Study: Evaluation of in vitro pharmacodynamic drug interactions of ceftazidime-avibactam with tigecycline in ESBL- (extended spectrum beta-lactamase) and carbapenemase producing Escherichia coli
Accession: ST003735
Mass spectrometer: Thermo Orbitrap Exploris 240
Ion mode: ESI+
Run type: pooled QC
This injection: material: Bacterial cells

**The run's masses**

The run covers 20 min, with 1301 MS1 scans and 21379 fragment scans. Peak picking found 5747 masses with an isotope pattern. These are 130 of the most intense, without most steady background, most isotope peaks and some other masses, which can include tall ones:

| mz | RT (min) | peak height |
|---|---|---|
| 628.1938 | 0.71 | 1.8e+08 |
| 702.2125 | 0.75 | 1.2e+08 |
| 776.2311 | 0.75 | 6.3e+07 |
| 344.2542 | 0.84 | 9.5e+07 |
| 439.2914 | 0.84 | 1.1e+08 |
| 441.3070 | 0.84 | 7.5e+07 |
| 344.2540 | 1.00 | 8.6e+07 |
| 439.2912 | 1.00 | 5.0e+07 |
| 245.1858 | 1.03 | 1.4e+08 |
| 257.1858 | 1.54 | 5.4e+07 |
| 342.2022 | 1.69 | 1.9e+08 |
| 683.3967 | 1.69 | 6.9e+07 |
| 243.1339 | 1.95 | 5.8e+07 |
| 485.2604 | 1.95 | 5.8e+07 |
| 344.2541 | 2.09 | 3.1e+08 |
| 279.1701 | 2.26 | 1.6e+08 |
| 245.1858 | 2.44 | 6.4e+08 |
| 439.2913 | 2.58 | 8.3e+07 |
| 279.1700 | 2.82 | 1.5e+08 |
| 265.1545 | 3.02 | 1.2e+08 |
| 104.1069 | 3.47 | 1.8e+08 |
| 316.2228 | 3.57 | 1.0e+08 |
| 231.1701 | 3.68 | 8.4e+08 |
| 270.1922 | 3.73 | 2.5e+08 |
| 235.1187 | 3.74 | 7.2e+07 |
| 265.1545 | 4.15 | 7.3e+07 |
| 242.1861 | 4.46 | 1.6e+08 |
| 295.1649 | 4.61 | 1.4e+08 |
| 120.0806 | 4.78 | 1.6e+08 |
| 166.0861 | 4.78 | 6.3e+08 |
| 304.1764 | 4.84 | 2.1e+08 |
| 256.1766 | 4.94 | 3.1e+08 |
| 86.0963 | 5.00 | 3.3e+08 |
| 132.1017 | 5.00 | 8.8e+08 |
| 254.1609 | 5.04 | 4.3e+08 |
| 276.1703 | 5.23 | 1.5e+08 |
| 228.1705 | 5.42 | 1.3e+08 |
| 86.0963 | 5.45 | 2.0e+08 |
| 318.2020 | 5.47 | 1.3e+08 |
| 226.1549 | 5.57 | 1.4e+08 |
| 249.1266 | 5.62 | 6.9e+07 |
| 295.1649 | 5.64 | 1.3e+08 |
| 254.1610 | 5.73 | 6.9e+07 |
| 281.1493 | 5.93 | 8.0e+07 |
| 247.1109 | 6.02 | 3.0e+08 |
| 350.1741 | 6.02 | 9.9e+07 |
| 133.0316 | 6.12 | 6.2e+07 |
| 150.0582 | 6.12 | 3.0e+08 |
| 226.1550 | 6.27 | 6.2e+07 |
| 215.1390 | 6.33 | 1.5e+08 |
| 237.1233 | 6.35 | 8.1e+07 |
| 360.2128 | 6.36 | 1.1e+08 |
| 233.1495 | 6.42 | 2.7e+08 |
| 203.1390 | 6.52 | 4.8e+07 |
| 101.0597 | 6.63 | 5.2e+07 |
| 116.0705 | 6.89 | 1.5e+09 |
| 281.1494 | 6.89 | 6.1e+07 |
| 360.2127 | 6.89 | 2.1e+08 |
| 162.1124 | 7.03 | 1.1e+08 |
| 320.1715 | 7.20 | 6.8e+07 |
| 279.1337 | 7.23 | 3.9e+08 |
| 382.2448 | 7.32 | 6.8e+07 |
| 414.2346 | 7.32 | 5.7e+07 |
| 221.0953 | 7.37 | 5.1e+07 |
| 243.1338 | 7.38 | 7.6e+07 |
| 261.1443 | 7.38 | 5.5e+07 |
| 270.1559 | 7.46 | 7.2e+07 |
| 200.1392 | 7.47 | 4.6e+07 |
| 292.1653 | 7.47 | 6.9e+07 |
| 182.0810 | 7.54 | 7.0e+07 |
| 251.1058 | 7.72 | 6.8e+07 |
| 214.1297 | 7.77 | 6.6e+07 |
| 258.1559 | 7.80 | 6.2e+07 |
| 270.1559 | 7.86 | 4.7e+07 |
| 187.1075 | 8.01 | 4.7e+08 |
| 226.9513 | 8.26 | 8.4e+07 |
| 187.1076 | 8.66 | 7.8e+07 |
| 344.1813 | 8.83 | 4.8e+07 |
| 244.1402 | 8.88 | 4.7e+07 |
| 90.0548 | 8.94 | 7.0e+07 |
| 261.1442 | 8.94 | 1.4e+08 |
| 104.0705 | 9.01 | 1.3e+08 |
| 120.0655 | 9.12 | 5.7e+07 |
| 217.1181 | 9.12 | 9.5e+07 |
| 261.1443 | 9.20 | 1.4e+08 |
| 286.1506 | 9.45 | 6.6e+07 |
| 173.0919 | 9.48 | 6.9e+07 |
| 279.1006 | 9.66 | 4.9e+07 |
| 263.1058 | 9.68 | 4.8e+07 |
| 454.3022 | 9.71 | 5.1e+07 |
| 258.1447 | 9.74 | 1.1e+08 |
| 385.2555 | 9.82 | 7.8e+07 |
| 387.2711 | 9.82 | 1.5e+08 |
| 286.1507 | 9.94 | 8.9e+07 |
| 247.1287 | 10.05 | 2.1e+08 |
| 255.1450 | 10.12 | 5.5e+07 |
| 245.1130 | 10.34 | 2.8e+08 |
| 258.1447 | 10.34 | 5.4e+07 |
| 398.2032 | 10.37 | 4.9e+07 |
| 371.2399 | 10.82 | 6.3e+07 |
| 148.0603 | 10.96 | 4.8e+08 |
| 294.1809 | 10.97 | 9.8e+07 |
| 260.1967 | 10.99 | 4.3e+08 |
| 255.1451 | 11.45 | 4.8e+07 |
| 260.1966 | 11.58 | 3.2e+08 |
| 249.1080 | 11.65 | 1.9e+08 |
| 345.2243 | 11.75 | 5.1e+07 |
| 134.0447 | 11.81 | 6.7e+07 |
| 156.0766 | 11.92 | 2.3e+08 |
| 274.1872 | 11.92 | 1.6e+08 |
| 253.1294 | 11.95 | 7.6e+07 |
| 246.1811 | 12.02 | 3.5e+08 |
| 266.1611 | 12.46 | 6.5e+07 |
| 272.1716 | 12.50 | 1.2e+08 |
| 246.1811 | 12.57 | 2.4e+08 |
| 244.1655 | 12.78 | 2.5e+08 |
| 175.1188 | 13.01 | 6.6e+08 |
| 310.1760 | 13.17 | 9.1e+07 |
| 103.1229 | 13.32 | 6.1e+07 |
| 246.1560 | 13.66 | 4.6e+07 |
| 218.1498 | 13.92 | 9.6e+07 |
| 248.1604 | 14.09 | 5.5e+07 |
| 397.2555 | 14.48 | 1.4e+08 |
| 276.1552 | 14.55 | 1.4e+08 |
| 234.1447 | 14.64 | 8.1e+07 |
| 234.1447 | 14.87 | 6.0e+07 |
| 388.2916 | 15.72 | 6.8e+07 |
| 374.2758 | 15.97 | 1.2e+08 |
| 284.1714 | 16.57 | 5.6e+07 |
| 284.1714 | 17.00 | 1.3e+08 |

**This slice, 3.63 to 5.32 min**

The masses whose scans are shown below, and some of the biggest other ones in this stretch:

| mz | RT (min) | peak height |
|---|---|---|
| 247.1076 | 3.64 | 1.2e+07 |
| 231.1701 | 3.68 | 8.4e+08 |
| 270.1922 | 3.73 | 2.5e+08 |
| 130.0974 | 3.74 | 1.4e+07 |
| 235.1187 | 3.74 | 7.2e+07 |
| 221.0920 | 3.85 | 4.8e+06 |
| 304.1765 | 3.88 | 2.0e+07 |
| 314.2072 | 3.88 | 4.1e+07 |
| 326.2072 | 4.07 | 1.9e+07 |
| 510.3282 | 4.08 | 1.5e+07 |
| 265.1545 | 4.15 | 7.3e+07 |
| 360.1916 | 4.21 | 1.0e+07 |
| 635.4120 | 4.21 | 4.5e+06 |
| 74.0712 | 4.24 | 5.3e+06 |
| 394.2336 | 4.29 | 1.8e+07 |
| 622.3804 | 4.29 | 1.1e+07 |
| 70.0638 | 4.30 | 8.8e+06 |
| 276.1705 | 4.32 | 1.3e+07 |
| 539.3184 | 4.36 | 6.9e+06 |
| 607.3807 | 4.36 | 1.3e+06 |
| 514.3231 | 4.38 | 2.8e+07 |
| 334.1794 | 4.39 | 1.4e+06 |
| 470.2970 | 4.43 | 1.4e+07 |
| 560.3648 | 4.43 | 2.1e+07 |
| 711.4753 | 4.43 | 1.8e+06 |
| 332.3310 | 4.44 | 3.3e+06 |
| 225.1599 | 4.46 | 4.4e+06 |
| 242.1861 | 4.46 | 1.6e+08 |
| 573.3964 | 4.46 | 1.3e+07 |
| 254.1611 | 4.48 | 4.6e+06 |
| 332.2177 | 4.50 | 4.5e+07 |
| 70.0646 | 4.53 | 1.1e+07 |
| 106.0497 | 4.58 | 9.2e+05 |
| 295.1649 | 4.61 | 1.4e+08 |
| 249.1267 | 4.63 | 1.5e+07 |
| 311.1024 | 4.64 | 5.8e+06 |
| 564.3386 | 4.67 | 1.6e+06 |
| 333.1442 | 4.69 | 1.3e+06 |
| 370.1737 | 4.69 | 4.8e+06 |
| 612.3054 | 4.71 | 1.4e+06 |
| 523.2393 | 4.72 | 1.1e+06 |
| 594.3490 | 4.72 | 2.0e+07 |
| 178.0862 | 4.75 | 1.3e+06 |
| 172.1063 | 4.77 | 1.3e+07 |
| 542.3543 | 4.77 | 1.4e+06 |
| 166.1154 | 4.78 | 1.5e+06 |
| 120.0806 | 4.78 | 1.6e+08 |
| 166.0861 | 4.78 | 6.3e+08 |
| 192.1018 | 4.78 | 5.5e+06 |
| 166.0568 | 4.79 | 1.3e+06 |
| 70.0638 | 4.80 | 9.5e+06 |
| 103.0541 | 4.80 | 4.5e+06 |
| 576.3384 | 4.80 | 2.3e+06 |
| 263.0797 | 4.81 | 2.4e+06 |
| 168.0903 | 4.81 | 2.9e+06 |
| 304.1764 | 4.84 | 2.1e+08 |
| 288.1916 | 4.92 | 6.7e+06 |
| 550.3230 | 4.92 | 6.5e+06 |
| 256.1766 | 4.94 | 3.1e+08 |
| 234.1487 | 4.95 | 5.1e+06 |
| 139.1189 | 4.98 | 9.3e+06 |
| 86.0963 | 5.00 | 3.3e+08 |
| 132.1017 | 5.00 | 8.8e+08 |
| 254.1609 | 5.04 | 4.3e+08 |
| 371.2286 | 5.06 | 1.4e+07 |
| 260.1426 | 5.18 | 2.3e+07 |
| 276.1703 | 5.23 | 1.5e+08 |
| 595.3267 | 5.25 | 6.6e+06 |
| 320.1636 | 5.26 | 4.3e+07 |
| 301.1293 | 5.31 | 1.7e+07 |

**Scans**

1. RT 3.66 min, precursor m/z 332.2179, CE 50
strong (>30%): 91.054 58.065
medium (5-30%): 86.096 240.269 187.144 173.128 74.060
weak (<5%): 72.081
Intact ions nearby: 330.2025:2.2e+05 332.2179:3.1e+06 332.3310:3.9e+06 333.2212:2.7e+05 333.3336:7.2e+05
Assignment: Ion C15H30N3O5+, likely [M+H]+ of C15H29N3O5; structure open. A better scan would help confirm this. The spectrum may be mixed.
Structure candidates for C15H29N3O5 [M+H]+, most likely first: Ile-Thr-Val, CCC(C)C(N)C(=O)NC(C(=O)NC(C(=O)O)C(C)C)C(C)O 0.45; Leu-Thr-Val, CC(C)CC(N)C(=O)NC(C(=O)NC(C(=O)O)C(C)C)C(C)O 0.07; something else 0.48
Annotated peaks: 58.065 C3H8N+; 72.081 C4H10N+; 74.060 C3H8NO+; 86.096 C5H12N+; 91.054 C7H7+; 173.128 C8H17N2O2+ (loss of C7H13NO3); 187.144 C9H19N2O2+ (loss of C6H11NO3)

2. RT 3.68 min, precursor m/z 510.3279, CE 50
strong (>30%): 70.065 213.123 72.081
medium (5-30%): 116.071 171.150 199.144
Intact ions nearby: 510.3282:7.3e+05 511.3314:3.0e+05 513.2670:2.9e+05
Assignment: Tentatively CC(C)C(N)C(=O)NC(C(=O)NC(C(=O)N1CCCC1C(=O)N1CCCC1C(=O)O)C(C)C)C(C)C or a related isomer (C25H43N5O6, [M+H]+). Class: Polypeptides.
Structure candidates for C25H43N5O6 [M+H]+, most likely first: CC(C)C(N)C(=O)NC(C(=O)NC(C(=O)N1CCCC1C(=O)N1CCCC1C(=O)O)C(C)C)C(C)C 0.47; something else 0.53
Annotated peaks: 70.065 C4H8N+; 72.081 C4H10N+; 116.071 C5H10NO2+; 171.150 C9H19N2O+; 199.144 C10H19N2O2+; 213.123 C10H17N2O3+

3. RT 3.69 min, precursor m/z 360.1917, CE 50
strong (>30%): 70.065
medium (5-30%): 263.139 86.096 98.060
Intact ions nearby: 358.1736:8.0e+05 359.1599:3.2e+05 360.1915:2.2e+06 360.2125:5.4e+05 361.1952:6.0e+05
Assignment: Likely Pro-Pro-Phe, O=C(O)C(Cc1ccccc1)NC(=O)C1CCCN1C(=O)C1CCCN1 or a close isomer (C19H25N3O4, [M+H]+). Class: Polypeptides.
Annotated peaks: 70.065 C4H8N+; 86.096 C5H12N+; 98.060 C5H8NO+; 263.139 C14H19N2O3+ (loss of C5H7NO)

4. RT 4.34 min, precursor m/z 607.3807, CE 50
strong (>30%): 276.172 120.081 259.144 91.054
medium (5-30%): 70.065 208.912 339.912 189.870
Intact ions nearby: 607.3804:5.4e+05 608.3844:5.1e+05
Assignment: Small ions: 120.081 C8H10N+, 91.054 C7H7+, 70.065 C4H8N+. Often a marker: 120.081 (phenylalanine immonium), 91.054 (benzyl or tropylium), 70.065 (proline immonium); isomers are possible.

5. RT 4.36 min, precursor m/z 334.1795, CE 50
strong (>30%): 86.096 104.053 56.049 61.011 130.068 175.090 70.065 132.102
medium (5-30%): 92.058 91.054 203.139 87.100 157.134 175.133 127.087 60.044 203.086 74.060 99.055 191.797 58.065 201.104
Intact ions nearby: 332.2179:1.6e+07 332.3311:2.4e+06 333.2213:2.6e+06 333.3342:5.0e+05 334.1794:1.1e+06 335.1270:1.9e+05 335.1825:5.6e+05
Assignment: Small ions: 157.134 C8H17N2O+, 132.102 C6H14NO2+, 127.087 C6H11N2O+, 99.055 C4H7N2O+, 91.054 C7H7+, 86.096 C5H12N+, 74.060 C3H8NO+, 70.065 C4H8N+, 60.044 C2H6NO+, 58.065 C3H8N+, 56.049 C3H6N+. Often a marker: 91.054 (benzyl or tropylium), 86.096 (leucine or isoleucine immonium), 70.065 (proline immonium); isomers are possible.

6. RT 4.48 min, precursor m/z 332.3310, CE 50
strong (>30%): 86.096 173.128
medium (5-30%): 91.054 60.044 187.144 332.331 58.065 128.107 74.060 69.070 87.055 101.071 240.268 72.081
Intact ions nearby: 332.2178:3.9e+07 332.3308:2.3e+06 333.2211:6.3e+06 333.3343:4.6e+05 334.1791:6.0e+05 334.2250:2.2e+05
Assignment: Likely Benzyl-dimethyl-tetradecylammonium, CCCCCCCCCCCCCC[N+](C)(C)Cc1ccccc1 or a close isomer (C23H42N, [M]+). Class: Benzene and substituted derivatives. The spectrum may be mixed.
Annotated peaks: 58.065 C3H8N+; 69.070 C5H9+; 72.081 C4H10N+; 86.096 C5H12N+; 91.054 C7H7+; 240.268 C16H34N+ (loss of C7H8); 332.331 precursor

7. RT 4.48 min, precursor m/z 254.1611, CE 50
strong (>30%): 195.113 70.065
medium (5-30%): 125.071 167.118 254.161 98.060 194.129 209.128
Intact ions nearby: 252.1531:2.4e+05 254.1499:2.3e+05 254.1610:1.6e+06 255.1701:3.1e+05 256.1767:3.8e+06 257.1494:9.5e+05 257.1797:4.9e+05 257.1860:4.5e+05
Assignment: Tentatively Verpacamide A, NC(N)=NCCCC1NC(=O)C2CCCN2C1=O or a related isomer (C11H19N5O2, [M+H]+). Class: Carboxylic acids and derivatives.
Annotated peaks: 70.065 C4H8N+ (loss of C7H12N4O2); 98.060 C5H8NO+ (loss of C6H12N4O); 125.071 C6H9N2O+ (loss of C5H11N3O); 167.118 C9H15N2O+ (loss of C2H5N3O); 194.129 C10H16N3O+ (loss of CH4N2O); 195.113 C10H15N2O2+ (loss of CH5N3); 254.161 precursor

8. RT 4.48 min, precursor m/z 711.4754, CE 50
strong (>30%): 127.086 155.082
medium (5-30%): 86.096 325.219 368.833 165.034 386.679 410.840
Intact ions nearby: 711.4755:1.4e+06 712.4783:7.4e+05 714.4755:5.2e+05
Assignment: Small ions: 127.086 C6H11N2O+, 86.096 C5H12N+. Often a marker: 86.096 (leucine or isoleucine immonium); isomers are possible.

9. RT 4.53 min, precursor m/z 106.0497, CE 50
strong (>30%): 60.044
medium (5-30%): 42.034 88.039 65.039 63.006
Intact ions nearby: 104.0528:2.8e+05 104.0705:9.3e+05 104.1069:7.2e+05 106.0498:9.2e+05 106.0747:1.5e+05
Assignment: Tentatively SERINE, NC(CO)C(=O)O or a related isomer (C3H7NO3, [M+H]+). Class: Carboxylic acids and derivatives.
Structure candidates for C3H7NO3 [M+H]+, most likely first: SERINE, NC(CO)C(=O)O 0.42; something else 0.58
Annotated peaks: 42.034 C2H4N+ (loss of CH2O2 + H2O); 60.044 C2H6NO+ (loss of CH2O2); 88.039 C3H6NO2+ (loss of H2O)

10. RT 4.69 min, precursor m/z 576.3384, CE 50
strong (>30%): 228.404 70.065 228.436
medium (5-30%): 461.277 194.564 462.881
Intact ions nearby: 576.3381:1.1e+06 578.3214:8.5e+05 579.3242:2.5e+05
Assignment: Ion formula probably C29H46N5O7+. A better scan would help confirm this. Some main peaks are unassigned, so the spectrum may be mixed.

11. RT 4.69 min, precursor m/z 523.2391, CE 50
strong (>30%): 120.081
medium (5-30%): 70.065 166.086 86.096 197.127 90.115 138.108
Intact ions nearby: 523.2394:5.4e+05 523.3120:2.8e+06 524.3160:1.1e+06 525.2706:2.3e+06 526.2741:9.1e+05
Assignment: Ion formula C24H35N4O9+; adduct and structure open. A better scan would help confirm this. The spectrum may be mixed.
Annotated peaks: 70.065 C4H8N+; 86.096 C5H12N+; 120.081 C8H10N+; 166.086 C9H12NO2+

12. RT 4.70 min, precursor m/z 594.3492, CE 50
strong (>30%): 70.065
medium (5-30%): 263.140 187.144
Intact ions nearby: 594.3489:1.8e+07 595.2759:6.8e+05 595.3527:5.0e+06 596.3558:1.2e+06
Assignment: Ion formula probably C29H48N5O8+.
Annotated peaks: 70.065 C4H8N+; 187.144 C9H19N2O2+; 263.140 C14H19N2O3+

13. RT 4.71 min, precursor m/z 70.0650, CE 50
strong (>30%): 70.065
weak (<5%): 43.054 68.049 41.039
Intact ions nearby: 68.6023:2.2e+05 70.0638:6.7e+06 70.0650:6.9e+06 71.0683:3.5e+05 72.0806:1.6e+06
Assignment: Ion formula C4H8N+; adduct and structure open.
Annotated peaks: 41.039 C3H5+ (loss of CH3N); 43.054 C3H7+ (loss of HCN); 70.065 precursor

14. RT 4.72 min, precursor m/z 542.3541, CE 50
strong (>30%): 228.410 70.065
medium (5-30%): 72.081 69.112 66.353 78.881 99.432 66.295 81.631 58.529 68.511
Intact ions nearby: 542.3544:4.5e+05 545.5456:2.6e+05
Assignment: Ion formula probably C26H48N5O7+. A better scan would help confirm this. Some main peaks are unassigned, so the spectrum may be mixed.

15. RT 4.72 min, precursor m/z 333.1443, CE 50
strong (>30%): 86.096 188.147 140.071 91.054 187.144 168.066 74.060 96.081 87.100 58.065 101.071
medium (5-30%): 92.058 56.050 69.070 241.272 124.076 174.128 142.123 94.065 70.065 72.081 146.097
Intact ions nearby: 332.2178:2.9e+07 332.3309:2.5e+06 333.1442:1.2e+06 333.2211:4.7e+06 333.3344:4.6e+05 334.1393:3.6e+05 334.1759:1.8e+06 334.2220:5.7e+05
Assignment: Small ions: 168.066 C8H10NO3+, 146.097 C10H12N+, 142.123 C8H16NO+, 140.071 C7H10NO2+, 124.076 C7H10NO+, 101.071 C4H9N2O+, 96.081 C6H10N+, 94.065 C6H8N+, 91.054 C7H7+, 86.096 C5H12N+, 74.060 C3H8NO+, 72.081 C4H10N+, 70.065 C4H8N+, 69.070 C5H9+, 58.065 C3H8N+, 56.050 C3H6N+. Often a marker: 91.054 (benzyl or tropylium), 86.096 (leucine or isoleucine immonium); isomers are possible. The spectrum may be mixed.

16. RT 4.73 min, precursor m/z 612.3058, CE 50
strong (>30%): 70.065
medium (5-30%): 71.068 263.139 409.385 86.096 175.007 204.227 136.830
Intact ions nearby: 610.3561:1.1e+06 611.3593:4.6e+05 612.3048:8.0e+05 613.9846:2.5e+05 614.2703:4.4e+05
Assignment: Small ions: 86.096 C5H12N+, 70.065 C4H8N+. Often a marker: 70.065 (proline immonium); isomers are possible.

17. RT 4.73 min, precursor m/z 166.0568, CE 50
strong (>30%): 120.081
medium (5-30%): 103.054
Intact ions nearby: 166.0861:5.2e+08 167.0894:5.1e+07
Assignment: Small ions: 120.081 C8H10N+, 103.054 C8H7+. Often a marker: 120.081 (phenylalanine immonium); isomers are possible. The spectrum may be mixed.

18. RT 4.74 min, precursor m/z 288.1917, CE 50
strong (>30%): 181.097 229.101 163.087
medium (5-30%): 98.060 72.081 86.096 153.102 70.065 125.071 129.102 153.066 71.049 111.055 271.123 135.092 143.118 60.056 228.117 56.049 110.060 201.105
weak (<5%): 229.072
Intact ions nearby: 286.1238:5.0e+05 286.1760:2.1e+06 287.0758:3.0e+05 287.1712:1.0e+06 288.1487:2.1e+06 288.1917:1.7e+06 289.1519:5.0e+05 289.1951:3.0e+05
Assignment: Ion formula C13H26N3O4+; adduct and structure open. A better scan would help confirm this. Some main peaks are unassigned, so the spectrum may be mixed. The spectrum may be mixed.

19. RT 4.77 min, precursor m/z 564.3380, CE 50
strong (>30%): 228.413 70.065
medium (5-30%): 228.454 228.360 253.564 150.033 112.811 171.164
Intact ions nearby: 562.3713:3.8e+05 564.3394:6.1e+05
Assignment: Ion formula probably C26H47N5NaO7+. Another ion of the same compound would help confirm this. Some main peaks are unassigned, so the spectrum may be mixed.

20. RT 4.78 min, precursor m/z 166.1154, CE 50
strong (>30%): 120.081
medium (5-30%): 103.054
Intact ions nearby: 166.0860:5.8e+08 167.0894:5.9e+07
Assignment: Unknown. The spectrum may be mixed.

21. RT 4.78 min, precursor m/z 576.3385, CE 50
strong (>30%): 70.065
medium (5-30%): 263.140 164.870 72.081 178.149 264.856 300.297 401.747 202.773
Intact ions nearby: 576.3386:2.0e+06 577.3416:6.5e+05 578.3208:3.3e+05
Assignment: Ion formula probably C29H46N5O7+. Another ion of the same compound would help confirm this.
Annotated peaks: 70.065 C4H8N+; 72.081 C4H10N+

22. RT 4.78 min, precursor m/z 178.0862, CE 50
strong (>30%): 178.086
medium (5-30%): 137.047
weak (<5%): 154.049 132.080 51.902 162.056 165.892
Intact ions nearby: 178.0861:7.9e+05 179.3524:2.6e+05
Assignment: Ion C10H12NO2+, likely [M+H]+ of C10H11NO2; structure open. A better scan would help confirm this.
Structure candidates for C10H11NO2 [M+H]+, most likely first: 6-(2-methylcyclopropyl)pyridine-3-carboxylic acid, CC1CC1c1ccc(C(=O)O)cn1 0.07; dehydrofusaric acid, C=CCCc1ccc(C(=O)O)nc1 0.03; something else 0.90
Annotated peaks: 132.080 C9H10N+ (loss of CH2O2); 137.047 C7H7NO2+•; 162.056 C9H8NO2+ (loss of CH4); 178.086 precursor

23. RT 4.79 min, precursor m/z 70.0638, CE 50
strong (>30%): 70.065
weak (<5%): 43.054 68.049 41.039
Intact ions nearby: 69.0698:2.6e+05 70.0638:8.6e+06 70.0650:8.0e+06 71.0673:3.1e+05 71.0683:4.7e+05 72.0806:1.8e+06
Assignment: Ion formula probably C4H8N+.
Annotated peaks: 41.039 C3H5+ (loss of CH3N); 43.054 C3H7+ (loss of HCN); 70.065 precursor

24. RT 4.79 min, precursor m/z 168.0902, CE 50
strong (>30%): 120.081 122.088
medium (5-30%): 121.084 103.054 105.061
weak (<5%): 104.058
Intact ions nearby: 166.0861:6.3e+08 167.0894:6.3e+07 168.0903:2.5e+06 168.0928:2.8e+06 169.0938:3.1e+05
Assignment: Small ions: 120.081 C8H10N+, 103.054 C8H7+. Often a marker: 120.081 (phenylalanine immonium); isomers are possible.

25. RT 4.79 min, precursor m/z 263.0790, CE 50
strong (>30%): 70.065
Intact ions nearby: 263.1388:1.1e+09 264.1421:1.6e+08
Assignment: Ion formula C11H16KN2O3+; adduct and structure open. Another ion of the same compound would help confirm this. The spectrum may be mixed.
Annotated peaks: 70.065 C4H8N+ (loss of C7H8KNO3)

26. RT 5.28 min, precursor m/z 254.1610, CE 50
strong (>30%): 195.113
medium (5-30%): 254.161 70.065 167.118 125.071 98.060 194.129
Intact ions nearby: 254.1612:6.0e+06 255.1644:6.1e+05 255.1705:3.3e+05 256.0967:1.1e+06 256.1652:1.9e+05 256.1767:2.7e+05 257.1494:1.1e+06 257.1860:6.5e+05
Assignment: Tentatively Verpacamide A, NC(N)=NCCCC1NC(=O)C2CCCN2C1=O or a related isomer (C11H19N5O2, [M+H]+). Class: Carboxylic acids and derivatives.
Annotated peaks: 70.065 C4H8N+ (loss of C7H12N4O2); 98.060 C5H8NO+ (loss of C6H12N4O); 125.071 C6H9N2O+ (loss of C5H11N3O); 167.118 C9H15N2O+ (loss of C2H5N3O); 194.129 C10H16N3O+ (loss of CH4N2O); 195.113 C10H15N2O2+ (loss of CH5N3); 254.161 precursor

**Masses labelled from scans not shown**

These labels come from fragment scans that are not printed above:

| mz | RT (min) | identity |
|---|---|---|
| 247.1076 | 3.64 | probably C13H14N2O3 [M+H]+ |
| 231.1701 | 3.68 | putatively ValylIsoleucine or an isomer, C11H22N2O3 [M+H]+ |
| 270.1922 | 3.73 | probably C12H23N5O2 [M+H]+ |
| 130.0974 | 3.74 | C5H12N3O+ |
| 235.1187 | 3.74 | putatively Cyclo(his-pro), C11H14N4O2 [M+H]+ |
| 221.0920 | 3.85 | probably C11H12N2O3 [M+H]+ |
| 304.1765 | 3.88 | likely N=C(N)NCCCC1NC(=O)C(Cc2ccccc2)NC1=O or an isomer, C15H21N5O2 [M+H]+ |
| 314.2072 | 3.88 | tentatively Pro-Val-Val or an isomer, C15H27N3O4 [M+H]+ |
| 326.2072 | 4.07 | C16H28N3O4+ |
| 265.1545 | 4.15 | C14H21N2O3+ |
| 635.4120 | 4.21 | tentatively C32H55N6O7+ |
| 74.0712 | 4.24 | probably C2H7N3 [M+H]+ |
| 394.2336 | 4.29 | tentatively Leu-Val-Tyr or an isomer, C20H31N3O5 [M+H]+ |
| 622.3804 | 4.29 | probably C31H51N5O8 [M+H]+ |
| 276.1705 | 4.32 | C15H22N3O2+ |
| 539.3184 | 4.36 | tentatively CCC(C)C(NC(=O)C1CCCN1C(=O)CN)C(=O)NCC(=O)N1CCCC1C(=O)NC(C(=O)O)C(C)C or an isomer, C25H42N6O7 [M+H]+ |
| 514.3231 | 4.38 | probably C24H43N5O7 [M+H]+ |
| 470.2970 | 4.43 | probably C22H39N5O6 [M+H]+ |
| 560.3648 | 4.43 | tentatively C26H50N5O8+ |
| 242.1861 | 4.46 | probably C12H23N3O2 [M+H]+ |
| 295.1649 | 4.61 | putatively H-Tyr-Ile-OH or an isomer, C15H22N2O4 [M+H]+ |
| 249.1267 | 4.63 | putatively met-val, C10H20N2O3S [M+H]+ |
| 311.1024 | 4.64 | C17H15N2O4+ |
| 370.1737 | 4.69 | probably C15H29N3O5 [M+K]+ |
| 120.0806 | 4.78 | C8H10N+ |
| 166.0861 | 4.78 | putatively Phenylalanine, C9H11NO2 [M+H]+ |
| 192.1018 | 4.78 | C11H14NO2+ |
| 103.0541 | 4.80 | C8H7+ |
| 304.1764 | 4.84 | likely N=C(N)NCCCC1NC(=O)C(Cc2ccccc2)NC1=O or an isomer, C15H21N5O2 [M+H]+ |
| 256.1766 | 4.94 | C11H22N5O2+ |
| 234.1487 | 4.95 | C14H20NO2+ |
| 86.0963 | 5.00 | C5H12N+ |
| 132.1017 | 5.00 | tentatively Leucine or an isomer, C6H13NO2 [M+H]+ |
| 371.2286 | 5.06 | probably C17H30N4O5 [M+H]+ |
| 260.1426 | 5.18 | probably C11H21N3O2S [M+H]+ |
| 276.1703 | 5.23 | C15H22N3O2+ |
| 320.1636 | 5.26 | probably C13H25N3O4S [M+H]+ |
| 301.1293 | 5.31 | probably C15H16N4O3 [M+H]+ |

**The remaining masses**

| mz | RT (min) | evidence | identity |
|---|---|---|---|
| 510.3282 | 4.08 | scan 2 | tentatively CC(C)C(N)C(=O)NC(C(=O)NC(C(=O)N1CCCC1C(=O)N1CCCC1C(=O)O)C(C)C)C(C)C or an isomer, C25H43N5O6 [M+H]+ |
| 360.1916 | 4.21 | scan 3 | likely Pro-Pro-Phe or an isomer, C19H25N3O4 [M+H]+ |
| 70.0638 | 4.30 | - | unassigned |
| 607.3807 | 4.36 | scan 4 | unassigned |
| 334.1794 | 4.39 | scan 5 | unassigned |
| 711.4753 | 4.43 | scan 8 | unassigned |
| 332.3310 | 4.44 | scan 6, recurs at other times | likely Benzyl-dimethyl-tetradecylammonium or an isomer, C23H42N [M]+ (the spectrum may be mixed), usually a lab contaminant (perhaps background, or a peak's tail) |
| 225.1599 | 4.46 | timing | probably [M+H-NH3]+ of the molecule that gives 242.1861 (C12H23N3O2) |
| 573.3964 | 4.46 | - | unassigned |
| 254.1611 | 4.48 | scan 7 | tentatively Verpacamide A or an isomer, C11H19N5O2 [M+H]+ |
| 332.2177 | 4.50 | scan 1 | probably C15H29N3O5 [M+H]+ (the spectrum may be mixed) |
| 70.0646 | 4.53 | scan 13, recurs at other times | C4H8N+ (perhaps background, or a peak's tail) |
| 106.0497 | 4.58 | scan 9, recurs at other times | tentatively SERINE or an isomer, C3H7NO3 [M+H]+ (perhaps background, or a peak's tail) |
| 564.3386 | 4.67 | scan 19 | tentatively C26H47N5NaO7+ (the spectrum may be mixed) |
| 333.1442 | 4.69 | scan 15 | unassigned |
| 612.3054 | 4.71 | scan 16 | unassigned |
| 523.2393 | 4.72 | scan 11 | probably C24H35N4O9+ (the spectrum may be mixed) |
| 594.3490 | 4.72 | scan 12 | tentatively C29H48N5O8+ |
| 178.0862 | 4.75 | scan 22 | probably C10H11NO2 [M+H]+ |
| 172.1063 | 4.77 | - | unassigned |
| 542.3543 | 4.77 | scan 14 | tentatively C26H48N5O7+ (the spectrum may be mixed) |
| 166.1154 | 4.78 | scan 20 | unassigned |
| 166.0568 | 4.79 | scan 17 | unassigned |
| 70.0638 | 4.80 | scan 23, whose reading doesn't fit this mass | unassigned |
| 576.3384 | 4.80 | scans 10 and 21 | tentatively C29H46N5O7+ (the spectrum may be mixed) |
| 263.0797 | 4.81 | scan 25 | probably C11H16KN2O3+ (the spectrum may be mixed) |
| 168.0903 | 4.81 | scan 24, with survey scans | probably an isotope peak of 166.0861 |
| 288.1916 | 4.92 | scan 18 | probably C13H26N3O4+ (the spectrum may be mixed) |
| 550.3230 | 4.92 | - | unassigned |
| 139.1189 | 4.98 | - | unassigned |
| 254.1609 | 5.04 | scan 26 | tentatively Verpacamide A or an isomer, C11H19N5O2 [M+H]+ |
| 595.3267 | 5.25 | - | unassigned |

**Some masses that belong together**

- At 4.46 min, 2 masses probably come from one molecule, C12H23N3O2: 242.1861 [M+H]+ and 225.1599 [M+H-NH3]+.